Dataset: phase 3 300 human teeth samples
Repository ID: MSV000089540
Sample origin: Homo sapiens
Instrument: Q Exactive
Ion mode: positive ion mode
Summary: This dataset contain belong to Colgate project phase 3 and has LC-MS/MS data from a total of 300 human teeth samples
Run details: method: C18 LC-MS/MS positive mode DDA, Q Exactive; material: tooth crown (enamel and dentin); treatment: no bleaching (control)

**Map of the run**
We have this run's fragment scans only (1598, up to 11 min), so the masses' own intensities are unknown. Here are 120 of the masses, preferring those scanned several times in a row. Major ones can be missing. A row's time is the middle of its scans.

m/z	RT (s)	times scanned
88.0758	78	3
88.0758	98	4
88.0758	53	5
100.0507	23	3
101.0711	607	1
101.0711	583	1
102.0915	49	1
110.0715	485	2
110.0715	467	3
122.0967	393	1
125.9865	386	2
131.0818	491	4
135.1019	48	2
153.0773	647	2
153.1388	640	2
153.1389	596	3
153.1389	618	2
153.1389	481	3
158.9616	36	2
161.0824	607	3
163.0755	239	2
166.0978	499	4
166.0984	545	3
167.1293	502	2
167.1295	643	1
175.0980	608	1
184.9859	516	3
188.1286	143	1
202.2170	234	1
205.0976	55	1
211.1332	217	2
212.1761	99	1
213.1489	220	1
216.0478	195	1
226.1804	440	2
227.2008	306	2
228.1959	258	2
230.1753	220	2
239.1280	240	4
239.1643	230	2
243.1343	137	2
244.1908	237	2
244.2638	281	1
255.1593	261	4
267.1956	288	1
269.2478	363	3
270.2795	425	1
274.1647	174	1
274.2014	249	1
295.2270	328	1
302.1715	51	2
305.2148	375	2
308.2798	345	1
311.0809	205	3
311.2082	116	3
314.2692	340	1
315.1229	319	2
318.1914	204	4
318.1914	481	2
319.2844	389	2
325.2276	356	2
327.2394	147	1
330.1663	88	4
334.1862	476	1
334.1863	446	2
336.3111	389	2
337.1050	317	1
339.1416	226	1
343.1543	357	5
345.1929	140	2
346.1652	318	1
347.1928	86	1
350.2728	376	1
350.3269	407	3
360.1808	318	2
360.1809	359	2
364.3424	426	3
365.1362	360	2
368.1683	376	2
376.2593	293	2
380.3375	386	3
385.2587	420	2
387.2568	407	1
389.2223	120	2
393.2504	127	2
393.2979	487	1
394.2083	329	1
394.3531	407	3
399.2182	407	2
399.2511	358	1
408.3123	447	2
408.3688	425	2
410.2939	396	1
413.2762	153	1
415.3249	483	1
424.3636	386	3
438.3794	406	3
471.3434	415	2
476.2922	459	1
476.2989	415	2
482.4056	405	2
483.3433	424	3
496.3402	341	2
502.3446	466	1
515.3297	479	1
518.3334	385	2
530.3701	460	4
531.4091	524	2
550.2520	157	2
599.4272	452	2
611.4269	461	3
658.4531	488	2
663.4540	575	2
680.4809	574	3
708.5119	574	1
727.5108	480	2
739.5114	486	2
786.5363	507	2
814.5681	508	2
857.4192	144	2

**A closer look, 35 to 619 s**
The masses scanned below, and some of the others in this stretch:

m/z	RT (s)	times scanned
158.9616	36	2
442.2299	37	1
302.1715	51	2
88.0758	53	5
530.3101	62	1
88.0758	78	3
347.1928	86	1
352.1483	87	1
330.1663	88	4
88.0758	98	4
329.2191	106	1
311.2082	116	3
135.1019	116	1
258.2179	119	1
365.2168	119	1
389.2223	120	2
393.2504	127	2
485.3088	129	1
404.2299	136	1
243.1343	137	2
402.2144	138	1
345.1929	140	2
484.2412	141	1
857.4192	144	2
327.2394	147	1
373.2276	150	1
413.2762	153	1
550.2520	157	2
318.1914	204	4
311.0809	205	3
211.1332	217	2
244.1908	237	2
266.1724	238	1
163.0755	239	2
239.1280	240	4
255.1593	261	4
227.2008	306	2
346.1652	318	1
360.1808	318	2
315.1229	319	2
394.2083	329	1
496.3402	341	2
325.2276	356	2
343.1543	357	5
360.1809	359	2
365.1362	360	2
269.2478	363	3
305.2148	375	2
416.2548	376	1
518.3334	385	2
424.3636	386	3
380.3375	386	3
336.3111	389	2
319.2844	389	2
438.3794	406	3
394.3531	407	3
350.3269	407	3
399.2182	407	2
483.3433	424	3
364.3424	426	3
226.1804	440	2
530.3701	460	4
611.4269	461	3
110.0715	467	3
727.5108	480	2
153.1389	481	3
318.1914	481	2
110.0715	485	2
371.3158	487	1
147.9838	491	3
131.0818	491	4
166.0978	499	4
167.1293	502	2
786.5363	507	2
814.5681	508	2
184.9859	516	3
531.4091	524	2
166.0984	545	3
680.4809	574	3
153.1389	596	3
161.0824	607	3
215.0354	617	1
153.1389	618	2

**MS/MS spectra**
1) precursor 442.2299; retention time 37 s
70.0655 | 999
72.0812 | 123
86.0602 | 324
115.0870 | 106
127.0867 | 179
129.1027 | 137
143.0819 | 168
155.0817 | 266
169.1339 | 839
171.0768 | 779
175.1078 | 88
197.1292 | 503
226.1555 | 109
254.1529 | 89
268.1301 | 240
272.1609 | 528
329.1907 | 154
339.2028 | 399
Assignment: C19H32N5O7+; most likely C19H31N5O7 as [M+H]+. No structure assigned. Confidence 1.00. Likely class: Polypeptides.
Peak formulas, by exact mass:
  70.0655 C4H8N+
  72.0812 C4H10N+
  86.0602 C4H8NO+
  115.0870 C5H11N2O+
  127.0867 C6H11N2O+
  129.1027 C6H13N2O+
  143.0819 C6H11N2O2+
  155.0817 C7H11N2O2+
  169.1339 C9H17N2O+
  171.0768 C7H11N2O3+
  175.1078 C7H15N2O3+
  197.1292 C10H17N2O2+
  226.1555 C11H20N3O2+
  268.1301 C12H18N3O4+
  272.1609 C12H22N3O4+
  339.2028 C16H27N4O4+

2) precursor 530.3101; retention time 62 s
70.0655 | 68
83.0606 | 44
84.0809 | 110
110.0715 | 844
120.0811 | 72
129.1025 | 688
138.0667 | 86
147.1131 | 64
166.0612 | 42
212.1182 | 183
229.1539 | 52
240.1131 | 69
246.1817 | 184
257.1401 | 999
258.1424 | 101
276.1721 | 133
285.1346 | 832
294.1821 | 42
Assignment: C26H40N7O5+; most likely C26H39N7O5 as [M+H]+. No structure assigned. Confidence 0.98. Likely class: Polypeptides.
Peak formulas, by exact mass:
  70.0655 C4H8N+
  83.0606 C4H7N2+
  84.0809 C5H10N+
  110.0715 C5H8N3+
  120.0811 C8H10N+
  129.1025 C6H13N2O+
  138.0667 C6H8N3O+
  147.1131 C6H15N2O2+
  166.0612 C7H8N3O2+
  212.1182 C13H14N3+
  240.1131 C14H14N3O+
  246.1817 C11H24N3O3+
  257.1401 C14H17N4O+
  276.1721 C15H22N3O2+
  285.1346 C15H17N4O2+
  294.1821 C15H24N3O3+
Chance of each structure for C26H39N7O5 [M+H]+:
  CC(C)C(NC(=O)C(CCCCN)NC(=O)C(Cc1ccccc1)NC(=O)C(N)Cc1cnc[nH]1)C(=O)O (in silico): 0.09
  CC(C)C(NC(=O)C(CCCCN)NC(=O)C(Cc1cnc[nH]1)NC(=O)C(N)Cc1ccccc1)C(=O)O (in silico): 0.04
  not listed: 0.87

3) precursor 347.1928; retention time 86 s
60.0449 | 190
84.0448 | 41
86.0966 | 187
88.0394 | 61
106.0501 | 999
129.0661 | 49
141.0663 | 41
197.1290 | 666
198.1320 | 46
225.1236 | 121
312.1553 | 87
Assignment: C14H27N4O6+; most likely C14H23N3O6 as [M+NH4]+. No structure assigned. Confidence 0.98.
Peak formulas, by exact mass:
  60.0449 C2H6NO+
  84.0448 C4H6NO+
  86.0966 C5H12N+
  88.0394 C3H6NO2+
  106.0501 C3H8NO3+
  129.0661 C5H9N2O2+
  141.0663 C6H9N2O2+
  197.1290 C10H17N2O2+
  225.1236 C11H17N2O3+
  312.1553 C14H22N3O5+ (loss of H2O + NH3)
Chance of each structure:
  Gln-Ile-Ser, CCC(C)C(NC(=O)C(N)CCC(N)=O)C(=O)NC(CO)C(=O)O as [M+H]+: 0.05
  Gln-Leu-Ser, CC(C)CC(NC(=O)C(N)CCC(N)=O)C(=O)NC(CO)C(=O)O as [M+H]+: 0.05
  CC(C)CC(NC(=O)C1CCC(=O)N1)C(=O)NC(CO)C(=O)O as [M+NH4]+ (in silico): 0.04
  not listed: 0.86

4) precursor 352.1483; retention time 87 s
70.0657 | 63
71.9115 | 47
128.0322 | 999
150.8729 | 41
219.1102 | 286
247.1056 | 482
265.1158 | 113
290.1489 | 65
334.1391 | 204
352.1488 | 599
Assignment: Elutes with scan 3, and the two masses fit one molecule, C14H23N3O6, as [M+NH4]+ there and [M+Na]+ here. So this ion is probably C14H23N3NaO6+.
Peak formulas, by exact mass:
  70.0657 C4H8N+
  128.0322 C3H7NNaO3+
  219.1102 C10H16N2NaO2+
  247.1056 C11H16N2NaO3+
  265.1158 C11H18N2NaO4+ (loss of C3H5NO2)
  290.1489 C13H21N3NaO3+ (loss of CH2O3)
  334.1391 C14H21N3NaO5+ (loss of H2O)
  352.1488 C14H23N3NaO6+ (precursor)

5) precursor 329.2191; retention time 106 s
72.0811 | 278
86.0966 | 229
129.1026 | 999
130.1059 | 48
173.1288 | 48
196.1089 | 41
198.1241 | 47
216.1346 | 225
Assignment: C15H29N4O4+; most likely C15H28N4O4 as [M+H]+. No structure assigned. Confidence 0.99.
Peak formulas, by exact mass:
  72.0811 C4H10N+
  86.0966 C5H12N+
  129.1026 C6H13N2O+
  173.1288 C8H17N2O2+
  196.1089 C9H14N3O2+
  198.1241 C9H16N3O2+
  216.1346 C9H18N3O3+
Chance of each structure for C15H28N4O4 [M+H]+:
  CCC(C)C(N)C(=O)NC(CO)C(=O)N1CCCC1C(=O)NC (in silico): 0.11
  not listed: 0.89

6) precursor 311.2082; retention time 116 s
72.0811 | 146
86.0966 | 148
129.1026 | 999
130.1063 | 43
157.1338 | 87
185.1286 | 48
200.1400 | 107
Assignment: Best ion formula, uncertain: C15H27N4O3+. This ion alone may not settle the call. Confidence 0.71.
Peak formulas, by exact mass:
  72.0811 C4H10N+
  86.0966 C5H12N+
  129.1026 C6H13N2O+
  157.1338 C8H17N2O+
  185.1286 C9H17N2O2+
  200.1400 C9H18N3O2+

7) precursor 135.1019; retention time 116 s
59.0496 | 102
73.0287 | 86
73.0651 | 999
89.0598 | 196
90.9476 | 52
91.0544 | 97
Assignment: Tentatively 2-(2-Ethoxyethoxy)ethanol, CCOCCOCCO (C6H14O3, [M+H]+). Confidence 0.55. Likely class: Organooxygen compounds.
Peak formulas, by exact mass:
  59.0496 C3H7O+ (loss of C3H8O2)
  73.0287 C3H5O2+
  73.0651 C4H9O+ (loss of C2H6O2)
  89.0598 C4H9O2+ (loss of C2H6O)
Chance of each structure for C6H14O3 [M+H]+:
  2-(2-Ethoxyethoxy)ethanol, CCOCCOCCO: 0.55
  not listed: 0.45

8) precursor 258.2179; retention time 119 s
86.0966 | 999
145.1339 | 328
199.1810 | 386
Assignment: C13H28N3O2+; most likely C13H27N3O2 as [M+H]+. No structure assigned. Confidence 0.99.
Peak formulas, by exact mass:
  86.0966 C5H12N+
  145.1339 C7H17N2O+
  199.1810 C11H23N2O+ (loss of C2H5NO)
Chance of each structure for C13H27N3O2 [M+H]+:
  CNC(=O)C(CC(C)C)NC(=O)C(N)CC(C)C: 0.10
  CNC(=O)C(NC(=O)C(N)CC(C)C)C(C)(C)C: 0.04
  not listed: 0.86

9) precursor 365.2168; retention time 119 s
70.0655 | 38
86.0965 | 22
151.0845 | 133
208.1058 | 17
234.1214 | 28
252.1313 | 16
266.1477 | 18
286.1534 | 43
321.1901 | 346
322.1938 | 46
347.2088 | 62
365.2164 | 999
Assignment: C16H30N4NaO4+; most likely C16H30N4O4 as [M+Na]+. No structure assigned. Confidence 0.78. Likely class: Carboxylic acids and derivatives.
Peak formulas, by exact mass:
  70.0655 C4H8N+
  86.0965 C5H12N+
  151.0845 C6H12N2NaO+
  208.1058 C8H15N3NaO2+
  234.1214 C10H17N3NaO2+
  266.1477 C11H21N3NaO3+ (loss of C5H9NO)
  321.1901 C14H26N4NaO3+ (loss of C2H4O)
  365.2164 C16H30N4NaO4+ (precursor)

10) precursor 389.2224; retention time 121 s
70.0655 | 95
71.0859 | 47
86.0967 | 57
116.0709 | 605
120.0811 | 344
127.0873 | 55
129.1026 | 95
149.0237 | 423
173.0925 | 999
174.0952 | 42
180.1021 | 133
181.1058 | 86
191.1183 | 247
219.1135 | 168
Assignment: Small ions: 173.0925 C7H13N2O3+, 129.1026 C6H13N2O+, 127.0873 C6H11N2O+, 120.0811 C8H10N+, 116.0709 C5H10NO2+, 86.0967 C5H12N+, 70.0655 C4H8N+. Candidate ion formulas, none certain: C17H33N4O4S+ 0.39.

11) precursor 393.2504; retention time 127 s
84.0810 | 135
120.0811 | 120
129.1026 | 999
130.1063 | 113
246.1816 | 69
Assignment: Likely Phe-Lys-Val, CC(C)C(NC(=O)C(CCCCN)NC(=O)C(N)Cc1ccccc1)C(=O)O or a close isomer (C20H32N4O4, [M+H]+). Confidence 0.71. Likely class: Polypeptides.
Peak formulas, by exact mass:
  84.0810 C5H10N+
  120.0811 C8H10N+
  129.1026 C6H13N2O+
  246.1816 C11H24N3O3+

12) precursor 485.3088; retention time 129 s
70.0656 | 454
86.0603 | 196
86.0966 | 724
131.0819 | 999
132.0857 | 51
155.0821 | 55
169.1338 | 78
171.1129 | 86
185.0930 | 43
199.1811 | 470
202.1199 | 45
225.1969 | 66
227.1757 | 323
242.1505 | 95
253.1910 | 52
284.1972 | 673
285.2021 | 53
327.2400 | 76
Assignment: Best ion formula, uncertain: C22H41N6O6+. Confidence 0.59. Likely class: Carboxylic acids and derivatives.
Peak formulas, by exact mass:
  70.0656 C4H8N+
  86.0603 C4H8NO+
  86.0966 C5H12N+
  131.0819 C5H11N2O2+
  155.0821 C7H11N2O2+
  169.1338 C9H17N2O+
  171.1129 C8H15N2O2+
  185.0930 C8H13N2O3+
  199.1811 C11H23N2O+
  202.1199 C8H16N3O3+
  225.1969 C13H25N2O+
  227.1757 C12H23N2O2+
  242.1505 C11H20N3O3+
  253.1910 C14H25N2O2+
  284.1972 C14H26N3O3+
  327.2400 C16H31N4O3+

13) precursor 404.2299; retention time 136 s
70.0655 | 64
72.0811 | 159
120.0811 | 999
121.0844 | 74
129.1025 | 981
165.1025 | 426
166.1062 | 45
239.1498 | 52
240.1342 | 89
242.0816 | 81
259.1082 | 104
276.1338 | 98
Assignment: C20H30N5O4+; most likely C20H29N5O4 as [M+H]+. No structure assigned. Confidence 0.76. Likely class: Carboxylic acids and derivatives.
Peak formulas, by exact mass:
  70.0655 C4H8N+
  72.0811 C4H10N+
  120.0811 C8H10N+
  129.1025 C6H13N2O+
  165.1025 C9H13N2O+
  239.1498 C11H19N4O2+
  240.1342 C11H18N3O3+
  242.0816 C14H12NO3+
  259.1082 C14H15N2O3+
Chance of each structure for C20H29N5O4 [M+H]+:
  NC(=O)CCC(NC(=O)C(N)Cc1ccccc1)C(=O)NCC(=O)N1CCCC1 (in silico): 0.13
  not listed: 0.87

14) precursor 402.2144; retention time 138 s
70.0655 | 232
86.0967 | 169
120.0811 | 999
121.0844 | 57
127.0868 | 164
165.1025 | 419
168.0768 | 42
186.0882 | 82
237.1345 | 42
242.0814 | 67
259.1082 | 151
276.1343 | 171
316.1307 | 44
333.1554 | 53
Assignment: Best ion formula, uncertain: C20H28N5O4+. Confidence 0.51.
Peak formulas, by exact mass:
  70.0655 C4H8N+
  86.0967 C5H12N+
  120.0811 C8H10N+
  127.0868 C6H11N2O+
  165.1025 C9H13N2O+
  168.0768 C7H10N3O2+
  186.0882 C7H12N3O3+
  237.1345 C11H17N4O2+
  242.0814 C14H12NO3+
  259.1082 C14H15N2O3+
  276.1343 C14H18N3O3+
  316.1307 C16H18N3O4+ (loss of C4H10N2)
  333.1554 C16H21N4O4+ (loss of C4H7N)

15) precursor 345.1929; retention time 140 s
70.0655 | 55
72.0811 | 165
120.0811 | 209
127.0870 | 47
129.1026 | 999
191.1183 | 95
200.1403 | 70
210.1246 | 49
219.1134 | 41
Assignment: Best ion formula, uncertain: C18H25N4O3+. This ion alone may not settle the call. Confidence 0.73.
Peak formulas, by exact mass:
  70.0655 C4H8N+
  72.0811 C4H10N+
  120.0811 C8H10N+
  127.0870 C6H11N2O+
  129.1026 C6H13N2O+
  191.1183 C11H15N2O+
  200.1403 C9H18N3O2+
  210.1246 C10H16N3O2+
  219.1134 C12H15N2O2+

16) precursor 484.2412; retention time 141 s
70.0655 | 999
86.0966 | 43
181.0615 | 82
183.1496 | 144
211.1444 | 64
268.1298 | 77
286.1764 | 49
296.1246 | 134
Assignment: C21H34N5O8+; most likely C21H33N5O8 as [M+H]+. No structure assigned. Confidence 0.84. Likely class: Carboxylic acids and derivatives.
Peak formulas, by exact mass:
  70.0655 C4H8N+
  86.0966 C5H12N+
  181.0615 C8H9N2O3+
  183.1496 C10H19N2O+
  211.1444 C11H19N2O2+
  268.1298 C12H18N3O4+
  286.1764 C13H24N3O4+
  296.1246 C13H18N3O5+

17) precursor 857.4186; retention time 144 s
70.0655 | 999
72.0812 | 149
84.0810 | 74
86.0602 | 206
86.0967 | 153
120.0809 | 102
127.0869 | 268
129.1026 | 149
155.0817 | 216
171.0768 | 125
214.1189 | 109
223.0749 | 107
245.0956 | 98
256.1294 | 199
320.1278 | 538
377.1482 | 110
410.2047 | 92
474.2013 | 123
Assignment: Small ions: 171.0768 C7H11N2O3+, 155.0817 C7H11N2O2+, 129.1026 C6H13N2O+, 127.0869 C6H11N2O+, 120.0809 C8H10N+, 86.0967 C5H12N+, 86.0602 C4H8NO+, 84.0810 C5H10N+, 72.0812 C4H10N+, 70.0655 C4H8N+.

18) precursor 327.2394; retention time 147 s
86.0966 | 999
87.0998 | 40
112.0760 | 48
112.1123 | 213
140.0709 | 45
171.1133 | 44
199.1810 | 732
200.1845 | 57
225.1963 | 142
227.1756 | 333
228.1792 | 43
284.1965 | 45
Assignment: Best ion formula, uncertain: C16H31N4O3+. Confidence 0.76.
Peak formulas, by exact mass:
  86.0966 C5H12N+
  112.0760 C6H10NO+
  112.1123 C7H14N+
  140.0709 C7H10NO2+
  171.1133 C8H15N2O2+
  199.1810 C11H23N2O+
  225.1963 C13H25N2O+
  227.1756 C12H23N2O2+
  284.1965 C14H26N3O3+ (loss of C2H5N)

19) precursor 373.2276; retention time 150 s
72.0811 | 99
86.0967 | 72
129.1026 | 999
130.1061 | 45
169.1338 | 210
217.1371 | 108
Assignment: Candidate ion formulas, none certain: C25H29N2O+ 0.79; C17H33N4O3S+ 0.21. If right, neutral C25H28N2O, [M+H]+. Under C25H29N2O+: peaks explained: 169.1338 C9H17N2O+, 129.1026 C6H13N2O+, 86.0967 C5H12N+, 72.0811 C4H10N+.

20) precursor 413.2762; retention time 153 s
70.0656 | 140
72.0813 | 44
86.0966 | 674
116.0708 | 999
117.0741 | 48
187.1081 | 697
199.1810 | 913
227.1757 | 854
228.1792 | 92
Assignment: C20H37N4O5+; most likely C20H36N4O5 as [M+H]+. No structure assigned. Confidence 0.98. Likely class: Polypeptides.
Peak formulas, by exact mass:
  70.0656 C4H8N+
  72.0813 C4H10N+
  86.0966 C5H12N+
  116.0708 C5H10NO2+
  187.1081 C8H15N2O3+
  199.1810 C11H23N2O+
  227.1757 C12H23N2O2+
Chance of each structure for C20H36N4O5 [M+H]+:
  CC(C)CC(N)C(=O)NC(CC(C)C)C(=O)NC(C)C(=O)N1CCCC1C(=O)O: 0.18
  CCC(C)C(N)C(=O)NC(CC(C)C)C(=O)NC(C)C(=O)N1CCCC1C(=O)O: 0.04
  CCC(C)C(NC(=O)C(N)CC(C)C)C(=O)NC(C)C(=O)N1CCCC1C(=O)O (in silico): 0.04
  not listed: 0.74

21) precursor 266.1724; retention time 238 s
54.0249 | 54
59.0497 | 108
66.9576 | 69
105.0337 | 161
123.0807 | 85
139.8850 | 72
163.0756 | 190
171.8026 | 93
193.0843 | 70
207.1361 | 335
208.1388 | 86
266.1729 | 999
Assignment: C13H25NNaO3+; most likely C13H25NO3 as [M+Na]+. No structure assigned. Confidence 0.92. Likely class: Fatty Acyls. This ion alone may not settle the call.
Peak formulas, by exact mass:
  59.0497 C3H7O+
  105.0337 C7H5O+
  123.0807 C8H11O+
  193.0843 C9H14NaO3+ (loss of C4H11N)
  207.1361 C11H20NaO2+ (loss of C2H5NO)
  266.1729 C13H25NNaO3+ (precursor)

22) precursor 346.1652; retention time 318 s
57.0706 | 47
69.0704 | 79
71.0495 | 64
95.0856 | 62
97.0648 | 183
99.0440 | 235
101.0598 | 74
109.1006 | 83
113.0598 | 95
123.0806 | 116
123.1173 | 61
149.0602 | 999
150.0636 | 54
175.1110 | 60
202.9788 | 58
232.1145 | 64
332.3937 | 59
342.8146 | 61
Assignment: The ion is C19H24NO5+. Confidence 0.99.
Peak formulas, by exact mass:
  57.0706 C4H9+
  69.0704 C5H9+
  71.0495 C4H7O+
  95.0856 C7H11+
  97.0648 C6H9O+
  99.0440 C5H7O2+
  101.0598 C5H9O2+
  109.1006 C8H13+
  113.0598 C6H9O2+
  123.0806 C8H11O+
  123.1173 C9H15+
  149.0602 C9H9O2+

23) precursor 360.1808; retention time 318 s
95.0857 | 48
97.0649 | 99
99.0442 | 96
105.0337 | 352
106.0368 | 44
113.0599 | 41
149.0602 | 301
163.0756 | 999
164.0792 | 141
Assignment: The ion is C20H26NO5+. Confidence 1.00. Likely class: Benzene and substituted derivatives.
Peak formulas, by exact mass:
  95.0857 C7H11+
  97.0649 C6H9O+
  99.0442 C5H7O2+
  105.0337 C7H5O+
  113.0599 C6H9O2+
  149.0602 C9H9O2+
  163.0756 C10H11O2+

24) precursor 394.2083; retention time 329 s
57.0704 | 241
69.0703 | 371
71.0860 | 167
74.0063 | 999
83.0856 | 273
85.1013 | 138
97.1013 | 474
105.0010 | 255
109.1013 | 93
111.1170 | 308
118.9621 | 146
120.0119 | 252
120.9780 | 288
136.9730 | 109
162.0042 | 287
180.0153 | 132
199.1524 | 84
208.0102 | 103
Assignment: C18H36NO4S2+; most likely C18H35NO4S2 as [M+H]+. No structure assigned. Confidence 0.97. Likely class: Carboxylic acids and derivatives.
Peak formulas, by exact mass:
  57.0704 C4H9+
  69.0703 C5H9+
  71.0860 C5H11+
  74.0063 C2H4NS+
  83.0856 C6H11+
  85.1013 C6H13+
  97.1013 C7H13+
  105.0010 C3H5O2S+
  109.1013 C8H13+
  111.1170 C8H15+
  118.9621 C3H3OS2+
  120.0119 C3H6NO2S+
  120.9780 C3H5OS2+
  136.9730 C3H5O2S2+
  162.0042 C5H8NOS2+
  180.0153 C5H10NO2S2+
  199.1524 C12H23S+
  208.0102 C6H10NO3S2+
Chance of each structure for C18H35NO4S2 [M+H]+:
  CCCCCCCCCCCCOC(=O)CCSSCC(N)C(=O)O (in silico): 0.20
  not listed: 0.80

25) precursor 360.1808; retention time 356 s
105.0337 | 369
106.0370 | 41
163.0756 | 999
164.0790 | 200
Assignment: Tentatively Di(propylene glycol) dibenzoate, CC(COCC(C)OC(=O)c1ccccc1)OC(=O)c1ccccc1 (C20H22O5, [M+NH4]+). Confidence 0.63. Likely class: Benzene and substituted derivatives.
Peak formulas, by exact mass:
  105.0337 C7H5O+
  163.0756 C10H11O2+
Chance of each structure for C20H22O5 [M+NH4]+:
  Di(propylene glycol) dibenzoate, CC(COCC(C)OC(=O)c1ccccc1)OC(=O)c1ccccc1: 0.63
  2-(2-benzoyloxypropoxy)propyl benzoate, CC(COC(=O)c1ccccc1)OCC(C)OC(=O)c1ccccc1: 0.14
  2-(1-benzoyloxypropan-2-yloxy)propyl benzoate, CC(COC(=O)c1ccccc1)OC(C)COC(=O)c1ccccc1: 0.06
  3-(3-benzoyloxypropoxy)propyl benzoate, O=C(OCCCOCCCOC(=O)c1ccccc1)c1ccccc1: 0.04
  not listed: 0.13

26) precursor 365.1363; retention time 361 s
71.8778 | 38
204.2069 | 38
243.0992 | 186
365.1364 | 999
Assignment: Appears at about the same time as scan 25, and the two masses fit one molecule, C20H22O5, as [M+NH4]+ there and [M+Na]+ here. So this ion is probably C20H22NaO5+.
Peak formulas, by exact mass:
  243.0992 C13H16NaO3+
  365.1364 C20H22NaO5+ (precursor)

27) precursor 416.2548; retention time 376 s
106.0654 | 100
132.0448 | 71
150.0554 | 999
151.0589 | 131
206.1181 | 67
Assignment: C23H34N3O4+; most likely C23H30N2O4 as [M+NH4]+. No structure assigned. Confidence 0.97. Likely class: Benzene and substituted derivatives.
Peak formulas, by exact mass:
  106.0654 C7H8N+
  132.0448 C8H6NO+
  150.0554 C8H8NO2+
  206.1181 C12H16NO2+
Chance of each structure for C23H30N2O4 [M+NH4]+:
  CC(C)COC(=O)Nc1ccc(Cc2ccc(NC(=O)OCC(C)C)cc2)cc1: 0.10
  CC(C)(C)OC(=O)Nc1ccc(Cc2ccc(NC(=O)OC(C)(C)C)cc2)cc1: 0.09
  CCC(C)OC(=O)Nc1ccc(Cc2ccc(NC(=O)OC(C)CC)cc2)cc1: 0.06
  CCCCOC(=O)Nc1ccc(Cc2ccc(NC(=O)OCCCC)cc2)cc1: 0.05
  CC(C)(C)OC(=O)c1cc(Cc2ccc(N)c(C(=O)OC(C)(C)C)c2)ccc1N: 0.03
  not listed: 0.67

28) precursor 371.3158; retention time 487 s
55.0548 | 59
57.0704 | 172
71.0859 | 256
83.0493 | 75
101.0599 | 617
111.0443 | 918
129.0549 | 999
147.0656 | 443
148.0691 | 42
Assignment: Putatively Di(2-ethylhexyl) adipate (C22H42O4, [M+H]+): CCCCC(CC)COC(=O)CCCCC(=O)OCC(CC)CCCC. (Lipids and lipid-like molecules > Fatty Acyls).
Peak formulas, by exact mass:
  55.0548 C4H7+
  57.0704 C4H9+
  71.0859 C5H11+
  83.0493 C5H7O+
  101.0599 C5H9O2+
  111.0443 C6H7O2+
  129.0549 C6H9O3+
  147.0656 C6H11O4+

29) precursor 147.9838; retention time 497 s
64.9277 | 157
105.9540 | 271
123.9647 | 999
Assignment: Reads as inorganic or metal-containing ion. Confidence 0.80.

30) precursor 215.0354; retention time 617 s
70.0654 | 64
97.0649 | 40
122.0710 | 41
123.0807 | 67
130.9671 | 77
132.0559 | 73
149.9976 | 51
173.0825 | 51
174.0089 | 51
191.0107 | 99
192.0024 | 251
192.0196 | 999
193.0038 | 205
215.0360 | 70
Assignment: Reads as iron adduct ion (FeC6H13N3O2+). Confidence 0.56.

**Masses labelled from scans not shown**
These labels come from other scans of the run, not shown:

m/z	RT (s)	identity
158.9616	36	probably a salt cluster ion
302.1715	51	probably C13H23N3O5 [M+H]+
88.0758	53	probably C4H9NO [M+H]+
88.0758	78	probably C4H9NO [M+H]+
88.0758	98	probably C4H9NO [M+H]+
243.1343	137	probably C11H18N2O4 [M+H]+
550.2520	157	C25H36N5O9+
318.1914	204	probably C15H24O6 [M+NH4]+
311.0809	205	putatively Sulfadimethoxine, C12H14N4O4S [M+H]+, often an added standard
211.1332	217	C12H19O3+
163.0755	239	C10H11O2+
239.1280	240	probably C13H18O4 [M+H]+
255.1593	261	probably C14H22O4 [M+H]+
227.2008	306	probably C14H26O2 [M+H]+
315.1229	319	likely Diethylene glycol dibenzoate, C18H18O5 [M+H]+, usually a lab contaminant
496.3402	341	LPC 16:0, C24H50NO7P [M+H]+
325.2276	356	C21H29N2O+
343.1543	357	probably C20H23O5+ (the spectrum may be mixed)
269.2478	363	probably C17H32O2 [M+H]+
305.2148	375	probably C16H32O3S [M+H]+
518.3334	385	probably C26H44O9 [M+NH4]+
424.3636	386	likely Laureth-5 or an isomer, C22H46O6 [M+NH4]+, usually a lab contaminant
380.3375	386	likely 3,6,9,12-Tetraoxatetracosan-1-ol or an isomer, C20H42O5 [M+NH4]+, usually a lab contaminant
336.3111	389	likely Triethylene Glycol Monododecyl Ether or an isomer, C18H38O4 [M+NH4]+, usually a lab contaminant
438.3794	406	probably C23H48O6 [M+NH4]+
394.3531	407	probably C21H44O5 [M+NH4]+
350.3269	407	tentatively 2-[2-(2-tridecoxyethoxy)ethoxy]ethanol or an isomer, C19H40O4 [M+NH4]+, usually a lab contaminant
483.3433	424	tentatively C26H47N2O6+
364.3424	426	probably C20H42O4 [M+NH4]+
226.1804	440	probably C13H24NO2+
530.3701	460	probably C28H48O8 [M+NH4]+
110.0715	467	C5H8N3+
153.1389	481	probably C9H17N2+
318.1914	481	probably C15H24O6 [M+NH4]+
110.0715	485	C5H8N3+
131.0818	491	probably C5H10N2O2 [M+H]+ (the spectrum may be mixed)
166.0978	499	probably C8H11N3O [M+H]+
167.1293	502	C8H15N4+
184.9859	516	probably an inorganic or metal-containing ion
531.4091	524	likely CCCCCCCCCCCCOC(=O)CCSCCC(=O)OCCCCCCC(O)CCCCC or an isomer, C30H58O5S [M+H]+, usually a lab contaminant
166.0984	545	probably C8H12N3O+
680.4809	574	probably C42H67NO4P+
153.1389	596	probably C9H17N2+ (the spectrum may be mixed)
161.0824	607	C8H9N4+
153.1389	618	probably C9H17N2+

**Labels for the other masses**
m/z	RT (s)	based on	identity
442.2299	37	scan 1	probably C19H31N5O7 [M+H]+
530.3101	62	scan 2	probably C26H39N7O5 [M+H]+
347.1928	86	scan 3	probably C14H23N3O6 [M+NH4]+
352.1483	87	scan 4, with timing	probably [M+Na]+ of the molecule that gives 347.1928 (C14H23N3O6)
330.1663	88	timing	probably [M+H]+ of the molecule that gives 347.1928 (C14H23N3O6)
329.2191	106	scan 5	probably C15H28N4O4 [M+H]+
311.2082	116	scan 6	tentatively C15H27N4O3+
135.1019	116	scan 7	tentatively 2-(2-Ethoxyethoxy)ethanol, C6H14O3 [M+H]+, usually a lab contaminant
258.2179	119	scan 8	probably C13H27N3O2 [M+H]+
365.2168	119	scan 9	probably C16H30N4O4 [M+Na]+
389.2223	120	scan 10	unassigned
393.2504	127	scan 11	likely Phe-Lys-Val or an isomer, C20H32N4O4 [M+H]+
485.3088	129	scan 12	tentatively C22H41N6O6+
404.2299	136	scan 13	probably C20H29N5O4 [M+H]+
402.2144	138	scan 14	tentatively C20H28N5O4+
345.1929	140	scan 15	tentatively C18H25N4O3+
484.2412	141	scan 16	probably C21H33N5O8 [M+H]+
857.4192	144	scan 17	unassigned
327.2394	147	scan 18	tentatively C16H31N4O3+
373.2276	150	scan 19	unassigned
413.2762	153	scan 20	probably C20H36N4O5 [M+H]+
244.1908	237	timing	probably [M+H]+ of the molecule that gives 266.1724 (C13H25NO3)
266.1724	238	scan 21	probably C13H25NO3 [M+Na]+
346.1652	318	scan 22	C19H24NO5+
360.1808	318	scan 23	C20H26NO5+
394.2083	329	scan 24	probably C18H35NO4S2 [M+H]+
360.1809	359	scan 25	tentatively Di(propylene glycol) dibenzoate, C20H22O5 [M+NH4]+, usually a lab contaminant
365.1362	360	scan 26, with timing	probably [M+Na]+ of the molecule that gives 360.1809 (tentatively Di(propylene glycol) dibenzoate), usually a lab contaminant
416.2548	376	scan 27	probably C23H30N2O4 [M+NH4]+
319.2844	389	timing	probably [M+H]+ of the molecule that gives 336.3111 (likely Triethylene Glycol Monododecyl Ether or an isomer), usually a lab contaminant
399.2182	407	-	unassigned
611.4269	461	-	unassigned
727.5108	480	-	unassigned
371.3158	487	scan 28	putatively Di(2-ethylhexyl) adipate, C22H42O4 [M+H]+, usually a lab contaminant
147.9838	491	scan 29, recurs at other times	probably an inorganic or metal-containing ion (perhaps background, or a peak's tail)
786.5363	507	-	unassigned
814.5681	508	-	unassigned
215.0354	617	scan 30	probably an iron adduct ion

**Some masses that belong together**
- At 86 s, 3 masses probably come from one molecule, C14H23N3O6: 347.1928 [M+NH4]+, 330.1663 [M+H]+ and 352.1483 [M+Na]+.
- At 238 s, 2 masses probably come from one molecule, C13H25NO3: 266.1724 [M+Na]+ and 244.1908 [M+H]+.
- At 359 s, 2 masses probably come from one molecule, tentatively Di(propylene glycol) dibenzoate (C20H22O5), usually a lab contaminant: 360.1809 [M+NH4]+ and 365.1362 [M+Na]+.
- At 389 s, 2 masses probably come from one molecule, likely Triethylene Glycol Monododecyl Ether or an isomer (C18H38O4), usually a lab contaminant: 336.3111 [M+NH4]+ and 319.2844 [M+H]+.